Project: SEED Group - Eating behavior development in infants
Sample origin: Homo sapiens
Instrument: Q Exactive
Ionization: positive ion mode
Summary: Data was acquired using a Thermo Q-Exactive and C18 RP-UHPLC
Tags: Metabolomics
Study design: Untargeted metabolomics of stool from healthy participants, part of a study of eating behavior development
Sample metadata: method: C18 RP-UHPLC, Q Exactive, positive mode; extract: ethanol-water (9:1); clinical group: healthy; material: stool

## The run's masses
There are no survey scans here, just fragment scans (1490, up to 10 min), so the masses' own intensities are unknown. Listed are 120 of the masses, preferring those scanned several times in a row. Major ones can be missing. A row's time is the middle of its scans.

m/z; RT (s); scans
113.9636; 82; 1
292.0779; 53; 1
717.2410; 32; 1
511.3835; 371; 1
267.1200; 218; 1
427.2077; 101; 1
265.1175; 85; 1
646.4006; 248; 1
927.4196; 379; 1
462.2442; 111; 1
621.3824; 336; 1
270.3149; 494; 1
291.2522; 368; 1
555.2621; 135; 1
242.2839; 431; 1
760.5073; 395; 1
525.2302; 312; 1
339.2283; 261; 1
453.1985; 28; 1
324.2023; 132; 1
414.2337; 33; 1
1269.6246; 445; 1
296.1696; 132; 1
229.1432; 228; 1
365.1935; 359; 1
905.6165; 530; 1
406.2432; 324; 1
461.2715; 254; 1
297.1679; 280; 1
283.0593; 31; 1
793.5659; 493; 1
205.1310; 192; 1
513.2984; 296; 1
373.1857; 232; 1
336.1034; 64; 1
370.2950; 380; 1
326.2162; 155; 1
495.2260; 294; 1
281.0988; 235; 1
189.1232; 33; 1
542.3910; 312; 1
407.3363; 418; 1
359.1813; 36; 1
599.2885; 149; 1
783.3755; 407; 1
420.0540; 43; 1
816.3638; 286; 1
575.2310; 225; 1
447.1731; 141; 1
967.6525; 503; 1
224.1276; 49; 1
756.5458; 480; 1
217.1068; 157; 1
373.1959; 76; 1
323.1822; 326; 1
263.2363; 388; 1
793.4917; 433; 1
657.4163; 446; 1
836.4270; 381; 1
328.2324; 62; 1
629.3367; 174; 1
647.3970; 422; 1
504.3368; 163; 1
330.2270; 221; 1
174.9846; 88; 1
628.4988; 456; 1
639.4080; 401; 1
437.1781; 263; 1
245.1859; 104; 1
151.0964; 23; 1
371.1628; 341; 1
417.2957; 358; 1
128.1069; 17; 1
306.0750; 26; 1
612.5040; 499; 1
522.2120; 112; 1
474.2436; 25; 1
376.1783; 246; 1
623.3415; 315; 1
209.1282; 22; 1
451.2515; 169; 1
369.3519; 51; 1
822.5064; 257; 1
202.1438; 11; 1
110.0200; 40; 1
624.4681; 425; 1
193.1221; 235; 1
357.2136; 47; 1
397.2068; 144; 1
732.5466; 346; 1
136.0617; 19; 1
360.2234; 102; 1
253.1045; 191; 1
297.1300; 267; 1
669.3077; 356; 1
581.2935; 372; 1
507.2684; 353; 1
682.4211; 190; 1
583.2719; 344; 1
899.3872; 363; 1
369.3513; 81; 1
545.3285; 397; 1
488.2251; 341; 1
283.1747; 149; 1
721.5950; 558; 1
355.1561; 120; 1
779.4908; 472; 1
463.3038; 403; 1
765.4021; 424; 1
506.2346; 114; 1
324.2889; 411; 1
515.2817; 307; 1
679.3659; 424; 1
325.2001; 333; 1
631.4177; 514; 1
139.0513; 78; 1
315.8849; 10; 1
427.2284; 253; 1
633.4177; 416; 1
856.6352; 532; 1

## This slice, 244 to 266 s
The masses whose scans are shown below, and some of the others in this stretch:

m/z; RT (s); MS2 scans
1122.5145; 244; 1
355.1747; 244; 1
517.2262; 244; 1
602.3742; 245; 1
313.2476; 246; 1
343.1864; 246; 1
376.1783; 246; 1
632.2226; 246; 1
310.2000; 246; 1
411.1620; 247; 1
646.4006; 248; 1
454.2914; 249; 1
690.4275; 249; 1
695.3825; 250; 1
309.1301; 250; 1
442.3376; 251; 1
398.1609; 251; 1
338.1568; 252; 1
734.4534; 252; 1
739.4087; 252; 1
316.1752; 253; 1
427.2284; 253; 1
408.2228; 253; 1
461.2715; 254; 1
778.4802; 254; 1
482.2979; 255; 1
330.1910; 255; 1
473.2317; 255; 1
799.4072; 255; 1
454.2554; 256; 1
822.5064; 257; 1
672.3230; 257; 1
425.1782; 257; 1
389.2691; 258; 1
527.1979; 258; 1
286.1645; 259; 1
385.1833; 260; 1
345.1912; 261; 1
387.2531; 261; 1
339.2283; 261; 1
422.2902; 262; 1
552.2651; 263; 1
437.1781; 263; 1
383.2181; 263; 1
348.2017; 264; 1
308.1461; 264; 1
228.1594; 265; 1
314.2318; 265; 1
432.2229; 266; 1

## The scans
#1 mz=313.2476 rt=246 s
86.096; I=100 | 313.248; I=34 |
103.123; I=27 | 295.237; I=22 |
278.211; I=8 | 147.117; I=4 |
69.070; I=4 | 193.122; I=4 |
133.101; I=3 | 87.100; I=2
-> The ion is C17H33N2O3+.
Peak formulas, by exact mass:
m/z 313.248 C17H33N2O3+ (precursor)
m/z 295.237 C17H31N2O2+ (loss of H2O)
m/z 278.211 C17H28NO2+ (loss of H2O + NH3)
m/z 147.117 C11H15+
m/z 103.123 C5H15N2+
m/z 86.096 C5H12N+

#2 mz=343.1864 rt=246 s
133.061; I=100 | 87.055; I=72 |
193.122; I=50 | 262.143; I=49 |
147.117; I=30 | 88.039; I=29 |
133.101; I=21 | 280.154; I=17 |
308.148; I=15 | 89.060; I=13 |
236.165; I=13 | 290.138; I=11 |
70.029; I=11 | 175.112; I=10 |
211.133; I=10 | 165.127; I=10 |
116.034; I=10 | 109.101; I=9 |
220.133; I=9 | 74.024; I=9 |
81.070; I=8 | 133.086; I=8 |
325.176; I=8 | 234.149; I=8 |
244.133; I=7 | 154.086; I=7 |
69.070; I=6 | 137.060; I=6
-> Likely formula C16H26N2O6 ([M+H]+, ion C16H27N2O6+). Class: Carboxylic acids and derivatives.
Peak formulas, by exact mass:
m/z 325.176 C16H25N2O5+ (loss of H2O)
m/z 308.148 C16H22NO5+ (loss of H2O + NH3)
m/z 290.138 C16H20NO4+ (loss of 2 H2O + NH3)
m/z 280.154 C15H22NO4+ (loss of CH5NO2)
m/z 262.143 C15H20NO3+
m/z 244.133 C15H18NO2+
m/z 236.165 C14H22NO2+
m/z 234.149 C14H20NO2+
m/z 220.133 C13H18NO2+
m/z 211.133 C12H19O3+
m/z 193.122 C12H17O2+
m/z 175.112 C12H15O+
m/z 165.127 C11H17O+
m/z 154.086 C8H12NO2+
m/z 147.117 C11H15+
m/z 137.060 C8H9O2+
m/z 133.061 C4H9N2O3+
m/z 116.034 C4H6NO3+
m/z 109.101 C8H13+
m/z 88.039 C3H6NO2+
m/z 87.055 C3H7N2O+
m/z 81.070 C6H9+
m/z 74.024 C2H4NO2+
m/z 70.029 C3H4NO+
m/z 69.070 C5H9+

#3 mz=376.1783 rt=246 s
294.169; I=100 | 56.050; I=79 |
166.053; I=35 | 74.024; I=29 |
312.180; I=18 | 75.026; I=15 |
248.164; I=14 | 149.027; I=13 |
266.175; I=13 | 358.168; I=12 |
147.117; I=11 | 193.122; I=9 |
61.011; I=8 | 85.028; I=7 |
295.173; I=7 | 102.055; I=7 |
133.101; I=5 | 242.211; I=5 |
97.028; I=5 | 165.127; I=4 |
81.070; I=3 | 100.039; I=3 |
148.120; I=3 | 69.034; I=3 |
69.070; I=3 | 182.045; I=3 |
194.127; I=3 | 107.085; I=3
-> Likely formula C17H29NO6S ([M+H]+, ion C17H30NO6S+).
Peak formulas, by exact mass:
m/z 358.168 C17H28NO5S+ (loss of H2O)
m/z 312.180 C16H26NO5+ (loss of CH4OS)
m/z 294.169 C16H24NO4+
m/z 266.175 C15H24NO3+
m/z 248.164 C15H22NO2+
m/z 242.211 C14H28NO2+
m/z 193.122 C12H17O2+
m/z 166.053 C5H12NO3S+
m/z 165.127 C11H17O+
m/z 149.027 C5H9O3S+
m/z 147.117 C11H15+
m/z 102.055 C4H8NO2+
m/z 97.028 C5H5O2+
m/z 85.028 C4H5O2+
m/z 75.026 C3H7S+
m/z 74.024 C2H4NO2+
m/z 61.011 C2H5S+
m/z 56.050 C3H6N+

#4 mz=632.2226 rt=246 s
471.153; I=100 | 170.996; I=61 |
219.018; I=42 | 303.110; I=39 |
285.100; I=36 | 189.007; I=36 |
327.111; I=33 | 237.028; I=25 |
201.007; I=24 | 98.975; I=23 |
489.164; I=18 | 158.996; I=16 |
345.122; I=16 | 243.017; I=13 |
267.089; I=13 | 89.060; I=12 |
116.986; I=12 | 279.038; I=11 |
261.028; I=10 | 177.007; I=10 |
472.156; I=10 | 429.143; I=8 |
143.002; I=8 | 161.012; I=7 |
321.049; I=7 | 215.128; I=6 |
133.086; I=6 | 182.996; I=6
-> Low-mass fragments fit 89.060 C4H9O2+. Formula: undetermined. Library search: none.

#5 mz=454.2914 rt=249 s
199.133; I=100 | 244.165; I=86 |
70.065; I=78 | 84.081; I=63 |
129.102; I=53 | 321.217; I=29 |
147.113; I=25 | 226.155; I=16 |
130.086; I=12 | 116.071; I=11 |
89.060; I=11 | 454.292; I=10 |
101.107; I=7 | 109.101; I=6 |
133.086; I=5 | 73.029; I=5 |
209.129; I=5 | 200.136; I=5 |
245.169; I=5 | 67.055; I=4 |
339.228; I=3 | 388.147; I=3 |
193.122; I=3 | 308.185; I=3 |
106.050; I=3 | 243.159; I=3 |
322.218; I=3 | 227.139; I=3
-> Likely formula C23H39N3O6 ([M+H]+, ion C23H40N3O6+).
Peak formulas, by exact mass:
m/z 454.292 C23H40N3O6+ (precursor)
m/z 321.217 C18H29N2O3+
m/z 244.165 C11H22N3O3+
m/z 226.155 C11H20N3O2+
m/z 209.129 C11H17N2O2+
m/z 199.133 C11H19O3+
m/z 147.113 C6H15N2O2+
m/z 130.086 C6H12NO2+
m/z 129.102 C6H13N2O+
m/z 116.071 C5H10NO2+
m/z 109.101 C8H13+
m/z 101.107 C5H13N2+
m/z 84.081 C5H10N+
m/z 73.029 C3H5O2+
m/z 70.065 C4H8N+

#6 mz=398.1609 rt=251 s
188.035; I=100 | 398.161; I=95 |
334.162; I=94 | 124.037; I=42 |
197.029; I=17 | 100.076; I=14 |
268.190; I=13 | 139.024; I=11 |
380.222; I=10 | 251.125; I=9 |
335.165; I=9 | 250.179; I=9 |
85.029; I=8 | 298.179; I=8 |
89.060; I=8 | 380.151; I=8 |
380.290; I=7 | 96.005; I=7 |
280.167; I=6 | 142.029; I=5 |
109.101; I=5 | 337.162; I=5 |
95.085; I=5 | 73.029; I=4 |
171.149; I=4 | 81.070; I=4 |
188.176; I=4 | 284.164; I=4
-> Low-mass fragments fit 100.076 C5H10NO+, 89.060 C4H9O2+, 85.029 C4H5O2+. Candidate ion formulas, none certain: C17H29NNaO6S+, score 0.30. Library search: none.

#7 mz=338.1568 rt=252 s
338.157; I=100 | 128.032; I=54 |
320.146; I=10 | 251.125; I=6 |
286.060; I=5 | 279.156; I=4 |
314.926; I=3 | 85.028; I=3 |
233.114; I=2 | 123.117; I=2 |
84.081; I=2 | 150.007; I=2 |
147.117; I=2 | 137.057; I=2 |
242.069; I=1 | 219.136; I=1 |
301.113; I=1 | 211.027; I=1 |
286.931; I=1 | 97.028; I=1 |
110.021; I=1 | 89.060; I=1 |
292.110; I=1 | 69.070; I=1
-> Likely formula C15H25NO6 ([M+Na]+, ion C15H25NNaO6+).
Peak formulas, by exact mass:
m/z 338.157 C15H25NNaO6+ (precursor)
m/z 320.146 C15H23NNaO5+ (loss of H2O)
m/z 279.156 C14H24NaO4+ (loss of CHNO2)
m/z 251.125 C12H20NaO4+ (loss of C3H5NO2)
m/z 233.114 C12H18NaO3+
m/z 128.032 C3H7NNaO3+
m/z 123.117 C9H15+
m/z 85.028 C4H5O2+

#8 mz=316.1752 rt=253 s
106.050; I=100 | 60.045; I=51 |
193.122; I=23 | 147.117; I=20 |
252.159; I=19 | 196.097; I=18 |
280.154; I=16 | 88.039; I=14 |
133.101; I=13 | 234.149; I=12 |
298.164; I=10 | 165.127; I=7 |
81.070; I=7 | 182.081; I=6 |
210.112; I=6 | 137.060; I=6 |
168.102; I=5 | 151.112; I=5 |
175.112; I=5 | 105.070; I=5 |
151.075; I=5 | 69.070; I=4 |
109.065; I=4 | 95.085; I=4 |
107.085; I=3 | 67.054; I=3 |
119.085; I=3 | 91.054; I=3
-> Appears at about the same time as scan 7, and together they fit one molecule, C15H25NO6, as [M+Na]+ there and [M+H]+ here. That would make the ion C15H26NO6+.
Peak formulas, by exact mass:
m/z 298.164 C15H24NO5+ (loss of H2O)
m/z 280.154 C15H22NO4+ (loss of 2 H2O)
m/z 252.159 C14H22NO3+ (loss of CH2O2 + H2O)
m/z 234.149 C14H20NO2+
m/z 210.112 C11H16NO3+
m/z 196.097 C10H14NO3+
m/z 193.122 C12H17O2+
m/z 182.081 C9H12NO3+
m/z 175.112 C12H15O+
m/z 168.102 C9H14NO2+
m/z 165.127 C11H17O+
m/z 151.112 C10H15O+
m/z 151.075 C9H11O2+
m/z 147.117 C11H15+
m/z 137.060 C8H9O2+
m/z 106.050 C3H8NO3+
m/z 105.070 C8H9+
m/z 88.039 C3H6NO2+
m/z 81.070 C6H9+
m/z 69.070 C5H9+
m/z 60.045 C2H6NO+

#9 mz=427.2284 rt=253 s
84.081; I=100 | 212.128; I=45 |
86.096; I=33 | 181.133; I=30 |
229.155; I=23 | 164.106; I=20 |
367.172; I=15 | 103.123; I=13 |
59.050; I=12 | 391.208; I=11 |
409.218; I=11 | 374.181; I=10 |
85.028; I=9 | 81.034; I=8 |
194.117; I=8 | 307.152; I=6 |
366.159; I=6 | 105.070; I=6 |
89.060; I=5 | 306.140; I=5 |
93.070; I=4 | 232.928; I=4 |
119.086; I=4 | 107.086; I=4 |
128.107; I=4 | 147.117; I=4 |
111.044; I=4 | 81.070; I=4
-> Likely formula C17H34N2O10 ([M+H]+, ion C17H35N2O10+).
Peak formulas, by exact mass:
m/z 409.218 C17H33N2O9+ (loss of H2O)
m/z 391.208 C17H31N2O8+ (loss of 2 H2O)
m/z 374.181 C17H28NO8+ (loss of 2 H2O + NH3)
m/z 367.172 C14H27N2O9+ (loss of C3H8O)
m/z 229.155 C11H21N2O3+
m/z 212.128 C11H18NO3+
m/z 194.117 C11H16NO2+
m/z 181.133 C10H17N2O+
m/z 164.106 C10H14NO+
m/z 147.117 C11H15+
m/z 128.107 C7H14NO+
m/z 119.086 C9H11+
m/z 107.086 C8H11+
m/z 105.070 C8H9+
m/z 103.123 C5H15N2+
m/z 93.070 C7H9+
m/z 89.060 C4H9O2+
m/z 86.096 C5H12N+
m/z 85.028 C4H5O2+
m/z 84.081 C5H10N+
m/z 81.034 C5H5O+
m/z 59.050 C3H7O+

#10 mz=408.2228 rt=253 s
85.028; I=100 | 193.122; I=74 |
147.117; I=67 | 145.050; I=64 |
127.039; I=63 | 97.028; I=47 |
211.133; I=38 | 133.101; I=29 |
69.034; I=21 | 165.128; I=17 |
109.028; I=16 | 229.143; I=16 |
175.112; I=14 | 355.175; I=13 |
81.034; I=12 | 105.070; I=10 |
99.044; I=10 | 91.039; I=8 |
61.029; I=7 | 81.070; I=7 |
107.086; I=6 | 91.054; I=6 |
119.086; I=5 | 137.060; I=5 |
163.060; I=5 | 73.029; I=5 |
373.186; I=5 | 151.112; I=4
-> Likely formula C18H30O9 ([M+NH4]+, ion C18H34NO9+).
Peak formulas, by exact mass:
m/z 373.186 C18H29O8+ (loss of H2O + NH3)
m/z 355.175 C18H27O7+ (loss of 2 H2O + NH3)
m/z 229.143 C12H21O4+
m/z 211.133 C12H19O3+
m/z 193.122 C12H17O2+
m/z 175.112 C12H15O+
m/z 165.128 C11H17O+
m/z 163.060 C6H11O5+
m/z 151.112 C10H15O+
m/z 147.117 C11H15+
m/z 145.050 C6H9O4+
m/z 137.060 C8H9O2+
m/z 127.039 C6H7O3+
m/z 119.086 C9H11+
m/z 109.028 C6H5O2+
m/z 107.086 C8H11+
m/z 105.070 C8H9+
m/z 99.044 C5H7O2+
m/z 97.028 C5H5O2+
m/z 91.054 C7H7+
m/z 91.039 C3H7O3+
m/z 85.028 C4H5O2+
m/z 81.070 C6H9+
m/z 81.034 C5H5O+
m/z 73.029 C3H5O2+
m/z 69.034 C4H5O+
m/z 61.029 C2H5O2+

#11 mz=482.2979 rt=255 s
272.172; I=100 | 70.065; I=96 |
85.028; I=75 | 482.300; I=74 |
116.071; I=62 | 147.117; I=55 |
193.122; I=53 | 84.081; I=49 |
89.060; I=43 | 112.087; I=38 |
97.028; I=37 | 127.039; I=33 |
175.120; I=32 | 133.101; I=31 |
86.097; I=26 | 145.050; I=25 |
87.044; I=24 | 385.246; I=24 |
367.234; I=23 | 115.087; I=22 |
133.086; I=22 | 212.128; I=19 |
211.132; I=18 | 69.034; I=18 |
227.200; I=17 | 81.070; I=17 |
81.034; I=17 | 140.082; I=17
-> Low-mass fragments fit 147.117 C11H15+, 145.050 C6H9O4+, 140.082 C6H10N3O+, 127.039 C6H7O3+, 116.071 C5H10NO2+, 115.087 C5H11N2O+, 112.087 C5H10N3+, 97.028 C5H5O2+, 89.060 C4H9O2+, 87.044 C4H7O2+, 86.097 C5H12N+, 85.028 C4H5O2+, 84.081 C5H10N+, 81.070 C6H9+, 81.034 C5H5O+, 70.065 C4H8N+, 69.034 C4H5O+. Often a marker: 89.060 (polyethylene glycol unit), 86.097 (leucine or isoleucine immonium), 84.081 (lysine or pipecolate immonium); isomers are possible. Formula: undetermined. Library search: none.

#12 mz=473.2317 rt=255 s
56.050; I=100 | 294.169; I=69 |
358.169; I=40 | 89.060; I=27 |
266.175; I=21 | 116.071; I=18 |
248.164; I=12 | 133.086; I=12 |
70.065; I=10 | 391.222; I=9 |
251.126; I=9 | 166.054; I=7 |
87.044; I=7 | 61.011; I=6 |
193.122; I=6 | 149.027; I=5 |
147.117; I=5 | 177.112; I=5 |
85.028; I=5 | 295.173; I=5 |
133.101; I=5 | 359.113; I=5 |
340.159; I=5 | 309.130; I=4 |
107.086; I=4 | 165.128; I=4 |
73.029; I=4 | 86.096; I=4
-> Low-mass fragments fit 147.117 C11H15+, 116.071 C5H10NO2+, 89.060 C4H9O2+, 87.044 C4H7O2+, 85.028 C4H5O2+, 70.065 C4H8N+, 56.050 C3H6N+. Often a marker: 89.060 (polyethylene glycol unit); isomers are possible. Candidate ion formulas, none certain: C22H37N2O7S+, score 0.48. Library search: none.

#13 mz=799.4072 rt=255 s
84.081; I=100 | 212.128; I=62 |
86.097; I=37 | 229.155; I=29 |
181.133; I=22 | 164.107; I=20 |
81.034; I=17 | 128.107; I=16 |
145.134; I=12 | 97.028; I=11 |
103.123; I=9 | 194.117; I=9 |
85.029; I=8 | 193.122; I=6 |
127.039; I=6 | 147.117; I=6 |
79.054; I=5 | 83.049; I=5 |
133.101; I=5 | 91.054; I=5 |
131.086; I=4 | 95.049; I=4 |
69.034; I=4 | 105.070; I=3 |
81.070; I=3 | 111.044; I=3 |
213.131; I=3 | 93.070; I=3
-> Low-mass fragments fit 164.107 C10H14NO+, 147.117 C11H15+, 145.134 C7H17N2O+, 128.107 C7H14NO+, 127.039 C6H7O3+, 103.123 C5H15N2+, 97.028 C5H5O2+, 86.097 C5H12N+, 85.029 C4H5O2+, 84.081 C5H10N+, 83.049 C5H7O+, 81.034 C5H5O+, 79.054 C6H7+. Often a marker: 86.097 (leucine or isoleucine immonium), 84.081 (lysine or pipecolate immonium); isomers are possible. Formula: undetermined. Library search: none.

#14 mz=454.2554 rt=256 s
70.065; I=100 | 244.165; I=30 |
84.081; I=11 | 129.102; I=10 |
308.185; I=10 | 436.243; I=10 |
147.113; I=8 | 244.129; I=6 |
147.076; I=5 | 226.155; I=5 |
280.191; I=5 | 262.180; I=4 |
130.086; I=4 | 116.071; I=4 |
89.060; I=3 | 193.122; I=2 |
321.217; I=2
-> Tentative composition C22H36N3O7+.
Peak formulas, by exact mass:
m/z 436.243 C22H34N3O6+ (loss of H2O)
m/z 308.185 C17H26NO4+
m/z 280.191 C16H26NO3+
m/z 262.180 C16H24NO2+
m/z 244.165 C11H22N3O3+
m/z 244.129 C10H18N3O4+
m/z 226.155 C11H20N3O2+
m/z 147.113 C6H15N2O2+
m/z 147.076 C5H11N2O3+
m/z 130.086 C6H12NO2+
m/z 129.102 C6H13N2O+
m/z 84.081 C5H10N+
m/z 70.065 C4H8N+

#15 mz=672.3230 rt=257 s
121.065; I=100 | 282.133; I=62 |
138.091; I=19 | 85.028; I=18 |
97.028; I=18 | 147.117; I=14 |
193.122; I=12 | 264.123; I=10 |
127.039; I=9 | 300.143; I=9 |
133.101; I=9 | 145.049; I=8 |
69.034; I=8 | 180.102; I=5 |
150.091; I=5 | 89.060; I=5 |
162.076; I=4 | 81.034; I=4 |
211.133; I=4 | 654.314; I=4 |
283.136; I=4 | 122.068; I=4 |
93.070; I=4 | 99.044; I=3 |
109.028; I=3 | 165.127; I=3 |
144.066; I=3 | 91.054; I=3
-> Tentative composition C32H50NO14+.
Peak formulas, by exact mass:
m/z 300.143 C14H22NO6+
m/z 282.133 C14H20NO5+
m/z 264.123 C14H18NO4+
m/z 193.122 C12H17O2+
m/z 180.102 C10H14NO2+
m/z 162.076 C6H12NO4+
m/z 150.091 C9H12NO+
m/z 147.117 C11H15+
m/z 145.049 C6H9O4+
m/z 138.091 C8H12NO+
m/z 127.039 C6H7O3+
m/z 121.065 C8H9O+
m/z 97.028 C5H5O2+
m/z 89.060 C4H9O2+
m/z 85.028 C4H5O2+
m/z 69.034 C4H5O+

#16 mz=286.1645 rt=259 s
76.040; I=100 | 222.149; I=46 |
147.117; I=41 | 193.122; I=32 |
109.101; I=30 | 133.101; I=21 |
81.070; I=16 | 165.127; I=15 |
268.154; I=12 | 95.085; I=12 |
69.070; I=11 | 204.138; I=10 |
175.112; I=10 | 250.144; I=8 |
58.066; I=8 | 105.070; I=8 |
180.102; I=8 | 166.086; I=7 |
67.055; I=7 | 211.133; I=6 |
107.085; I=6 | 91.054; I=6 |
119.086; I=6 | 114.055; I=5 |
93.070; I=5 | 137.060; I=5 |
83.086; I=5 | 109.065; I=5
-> A weak lead: FA 12:2;O2 amide of glycine, C14H23NO5, [M+H]+.
Peak formulas, by exact mass:
m/z 268.154 C14H22NO4+ (loss of H2O)
m/z 250.144 C14H20NO3+ (loss of 2 H2O)
m/z 222.149 C13H20NO2+ (loss of CH2O2 + H2O)
m/z 211.133 C12H19O3+ (loss of C2H5NO2)
m/z 204.138 C13H18NO+
m/z 193.122 C12H17O2+ (loss of C2H7NO3)
m/z 180.102 C10H14NO2+
m/z 175.112 C12H15O+
m/z 166.086 C9H12NO2+
m/z 165.127 C11H17O+
m/z 147.117 C11H15+
m/z 137.060 C8H9O2+
m/z 119.086 C9H11+
m/z 114.055 C5H8NO2+
m/z 109.101 C8H13+
m/z 109.065 C7H9O+
m/z 107.085 C8H11+
m/z 105.070 C8H9+
m/z 95.085 C7H11+
m/z 93.070 C7H9+
m/z 91.054 C7H7+
m/z 83.086 C6H11+
m/z 81.070 C6H9+
m/z 76.040 C2H6NO2+
m/z 69.070 C5H9+
m/z 67.055 C5H7+
m/z 58.066 C3H8N+

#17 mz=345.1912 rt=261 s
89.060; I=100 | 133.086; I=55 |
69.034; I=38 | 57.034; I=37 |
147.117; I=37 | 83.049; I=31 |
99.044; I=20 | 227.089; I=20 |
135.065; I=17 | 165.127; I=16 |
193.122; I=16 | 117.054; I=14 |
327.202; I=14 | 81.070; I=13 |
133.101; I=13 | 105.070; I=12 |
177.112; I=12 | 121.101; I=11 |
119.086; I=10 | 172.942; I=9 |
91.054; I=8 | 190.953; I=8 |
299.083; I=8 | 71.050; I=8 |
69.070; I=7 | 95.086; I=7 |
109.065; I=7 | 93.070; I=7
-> Mass differences fit C6H12O6 to 165.127. Low-mass fragments fit 165.127 C11H17O+, 147.117 C11H15+, 135.065 C5H11O4+, 121.101 C9H13+, 119.086 C9H11+, 117.054 C5H9O3+, 109.065 C7H9O+, 105.070 C8H9+, 99.044 C5H7O2+, 95.086 C7H11+, 93.070 C7H9+, 91.054 C7H7+, 89.060 C4H9O2+, 83.049 C5H7O+, 81.070 C6H9+, 71.050 C4H7O+, 69.070 C5H9+, 69.034 C4H5O+, 57.034 C3H5O+. Often a marker: 89.060 (polyethylene glycol unit); isomers are possible. Candidate ion formulas, none certain: C17H29O7+, score 0.50. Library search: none.

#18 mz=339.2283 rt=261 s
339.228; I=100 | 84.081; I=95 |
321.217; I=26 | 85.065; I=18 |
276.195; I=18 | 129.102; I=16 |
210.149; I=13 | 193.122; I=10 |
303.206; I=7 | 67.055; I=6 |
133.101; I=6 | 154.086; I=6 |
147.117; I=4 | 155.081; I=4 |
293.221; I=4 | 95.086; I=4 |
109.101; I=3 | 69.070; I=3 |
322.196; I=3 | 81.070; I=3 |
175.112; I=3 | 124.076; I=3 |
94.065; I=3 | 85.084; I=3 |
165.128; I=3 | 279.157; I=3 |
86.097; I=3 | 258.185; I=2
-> The ion is C18H31N2O4+.
Peak formulas, by exact mass:
m/z 339.228 C18H31N2O4+ (precursor)
m/z 321.217 C18H29N2O3+ (loss of H2O)
m/z 303.206 C18H27N2O2+ (loss of 2 H2O)
m/z 276.195 C17H26NO2+ (loss of CH5NO2)
m/z 210.149 C12H20NO2+
m/z 193.122 C12H17O2+
m/z 155.081 C7H11N2O2+
m/z 154.086 C8H12NO2+
m/z 147.117 C11H15+
m/z 129.102 C6H13N2O+
m/z 85.065 C5H9O+
m/z 84.081 C5H10N+
m/z 67.055 C5H7+

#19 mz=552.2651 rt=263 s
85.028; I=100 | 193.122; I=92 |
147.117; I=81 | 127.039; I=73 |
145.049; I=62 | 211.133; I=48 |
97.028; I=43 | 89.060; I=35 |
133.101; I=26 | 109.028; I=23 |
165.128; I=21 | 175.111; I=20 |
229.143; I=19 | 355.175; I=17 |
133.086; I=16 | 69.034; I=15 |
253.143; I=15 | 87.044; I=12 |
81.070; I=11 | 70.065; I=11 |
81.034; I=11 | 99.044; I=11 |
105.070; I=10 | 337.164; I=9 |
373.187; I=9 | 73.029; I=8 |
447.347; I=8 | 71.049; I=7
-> Likely formula C24H38O13 ([M+NH4]+, ion C24H42NO13+).
Peak formulas, by exact mass:
m/z 373.187 C18H29O8+
m/z 355.175 C18H27O7+
m/z 253.143 C14H21O4+
m/z 229.143 C12H21O4+
m/z 211.133 C12H19O3+
m/z 193.122 C12H17O2+
m/z 175.111 C12H15O+
m/z 165.128 C11H17O+
m/z 147.117 C11H15+
m/z 145.049 C6H9O4+
m/z 127.039 C6H7O3+
m/z 109.028 C6H5O2+
m/z 105.070 C8H9+
m/z 99.044 C5H7O2+
m/z 97.028 C5H5O2+
m/z 89.060 C4H9O2+
m/z 87.044 C4H7O2+
m/z 85.028 C4H5O2+
m/z 81.070 C6H9+
m/z 81.034 C5H5O+
m/z 73.029 C3H5O2+
m/z 71.049 C4H7O+
m/z 69.034 C4H5O+

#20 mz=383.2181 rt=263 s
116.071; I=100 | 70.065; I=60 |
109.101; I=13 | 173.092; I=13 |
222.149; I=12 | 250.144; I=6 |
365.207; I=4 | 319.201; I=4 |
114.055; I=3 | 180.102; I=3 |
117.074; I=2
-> Tentative composition C19H31N2O6+.
Peak formulas, by exact mass:
m/z 365.207 C19H29N2O5+ (loss of H2O)
m/z 250.144 C14H20NO3+
m/z 222.149 C13H20NO2+
m/z 173.092 C7H13N2O3+
m/z 116.071 C5H10NO2+
m/z 109.101 C8H13+
m/z 70.065 C4H8N+

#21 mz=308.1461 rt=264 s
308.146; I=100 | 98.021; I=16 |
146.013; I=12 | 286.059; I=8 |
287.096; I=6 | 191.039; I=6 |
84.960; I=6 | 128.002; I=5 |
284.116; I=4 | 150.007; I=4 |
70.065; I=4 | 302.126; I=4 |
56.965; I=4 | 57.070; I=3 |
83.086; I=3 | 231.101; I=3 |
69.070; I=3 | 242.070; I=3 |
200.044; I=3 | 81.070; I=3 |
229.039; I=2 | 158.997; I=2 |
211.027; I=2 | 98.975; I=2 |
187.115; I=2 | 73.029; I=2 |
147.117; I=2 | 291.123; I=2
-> Tentative composition C14H23NNaO5+. Another ion of the same compound would help confirm this.

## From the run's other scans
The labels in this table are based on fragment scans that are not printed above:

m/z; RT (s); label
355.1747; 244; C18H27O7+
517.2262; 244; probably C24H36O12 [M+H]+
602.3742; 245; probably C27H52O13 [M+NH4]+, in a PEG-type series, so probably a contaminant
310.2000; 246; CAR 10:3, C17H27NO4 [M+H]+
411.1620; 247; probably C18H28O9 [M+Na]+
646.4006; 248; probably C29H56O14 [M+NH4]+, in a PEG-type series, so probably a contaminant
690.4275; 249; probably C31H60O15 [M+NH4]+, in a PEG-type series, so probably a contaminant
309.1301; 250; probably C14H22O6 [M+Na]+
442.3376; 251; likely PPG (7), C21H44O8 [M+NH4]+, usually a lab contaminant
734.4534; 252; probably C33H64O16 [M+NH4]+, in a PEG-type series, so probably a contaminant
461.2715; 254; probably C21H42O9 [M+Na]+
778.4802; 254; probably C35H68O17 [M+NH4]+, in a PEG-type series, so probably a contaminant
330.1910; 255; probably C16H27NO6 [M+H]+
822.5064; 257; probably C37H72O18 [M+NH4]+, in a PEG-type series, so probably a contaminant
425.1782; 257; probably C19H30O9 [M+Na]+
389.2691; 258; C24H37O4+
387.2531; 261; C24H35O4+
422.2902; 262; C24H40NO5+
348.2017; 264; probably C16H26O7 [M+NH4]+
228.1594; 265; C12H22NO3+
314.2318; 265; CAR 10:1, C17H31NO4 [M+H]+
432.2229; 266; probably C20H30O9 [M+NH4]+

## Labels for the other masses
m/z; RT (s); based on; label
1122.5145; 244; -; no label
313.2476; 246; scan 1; C17H33N2O3+
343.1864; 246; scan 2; probably C16H26N2O6 [M+H]+
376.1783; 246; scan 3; probably C17H29NO6S [M+H]+
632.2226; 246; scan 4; no label
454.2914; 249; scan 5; probably C23H39N3O6 [M+H]+
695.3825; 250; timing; probably [M+Na]+ of the molecule that gives 690.4275 (C31H60O15), in a PEG-type series, so probably a contaminant
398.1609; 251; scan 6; no label
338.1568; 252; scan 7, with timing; probably [M+Na]+ of the molecule that gives 316.1752 (C15H25NO6)
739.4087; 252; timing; probably [M+Na]+ of the molecule that gives 734.4534 (C33H64O16), in a PEG-type series, so probably a contaminant
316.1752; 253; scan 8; probably C15H25NO6 [M+H]+
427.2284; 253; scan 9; probably C17H34N2O10 [M+H]+
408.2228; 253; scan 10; probably C18H30O9 [M+NH4]+
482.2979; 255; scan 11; no label
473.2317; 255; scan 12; no label
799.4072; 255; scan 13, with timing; probably [M+K]+ of the molecule that gives 778.4802 (C35H68O17), in a PEG-type series, so probably a contaminant
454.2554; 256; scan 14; tentatively C22H36N3O7+
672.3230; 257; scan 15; tentatively C32H50NO14+
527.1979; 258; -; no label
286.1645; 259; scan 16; tentatively FA 12:2;O2 amide of glycine, C14H23NO5 [M+H]+
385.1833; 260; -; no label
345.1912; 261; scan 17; no label
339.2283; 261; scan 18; C18H31N2O4+
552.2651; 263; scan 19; probably C24H38O13 [M+NH4]+
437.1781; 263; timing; probably [M+Na]+ of the molecule that gives 432.2229 (C20H30O9)
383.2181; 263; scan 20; tentatively C19H31N2O6+
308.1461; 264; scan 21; tentatively C14H23NNaO5+

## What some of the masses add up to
- At 249 s, 2 masses probably come from one molecule, C31H60O15, in a PEG-type series, so probably a contaminant: 690.4275 [M+NH4]+ and 695.3825 [M+Na]+.
- At 252 s, 2 masses probably come from one molecule, C33H64O16, in a PEG-type series, so probably a contaminant: 734.4534 [M+NH4]+ and 739.4087 [M+Na]+.
- At 253 s, 2 masses probably come from one molecule, C15H25NO6: 316.1752 [M+H]+ and 338.1568 [M+Na]+.
- At 254 s, 2 masses probably come from one molecule, C35H68O17, in a PEG-type series, so probably a contaminant: 778.4802 [M+NH4]+ and 799.4072 [M+K]+.
- At 266 s, 2 masses probably come from one molecule, C20H30O9: 432.2229 [M+NH4]+ and 437.1781 [M+Na]+.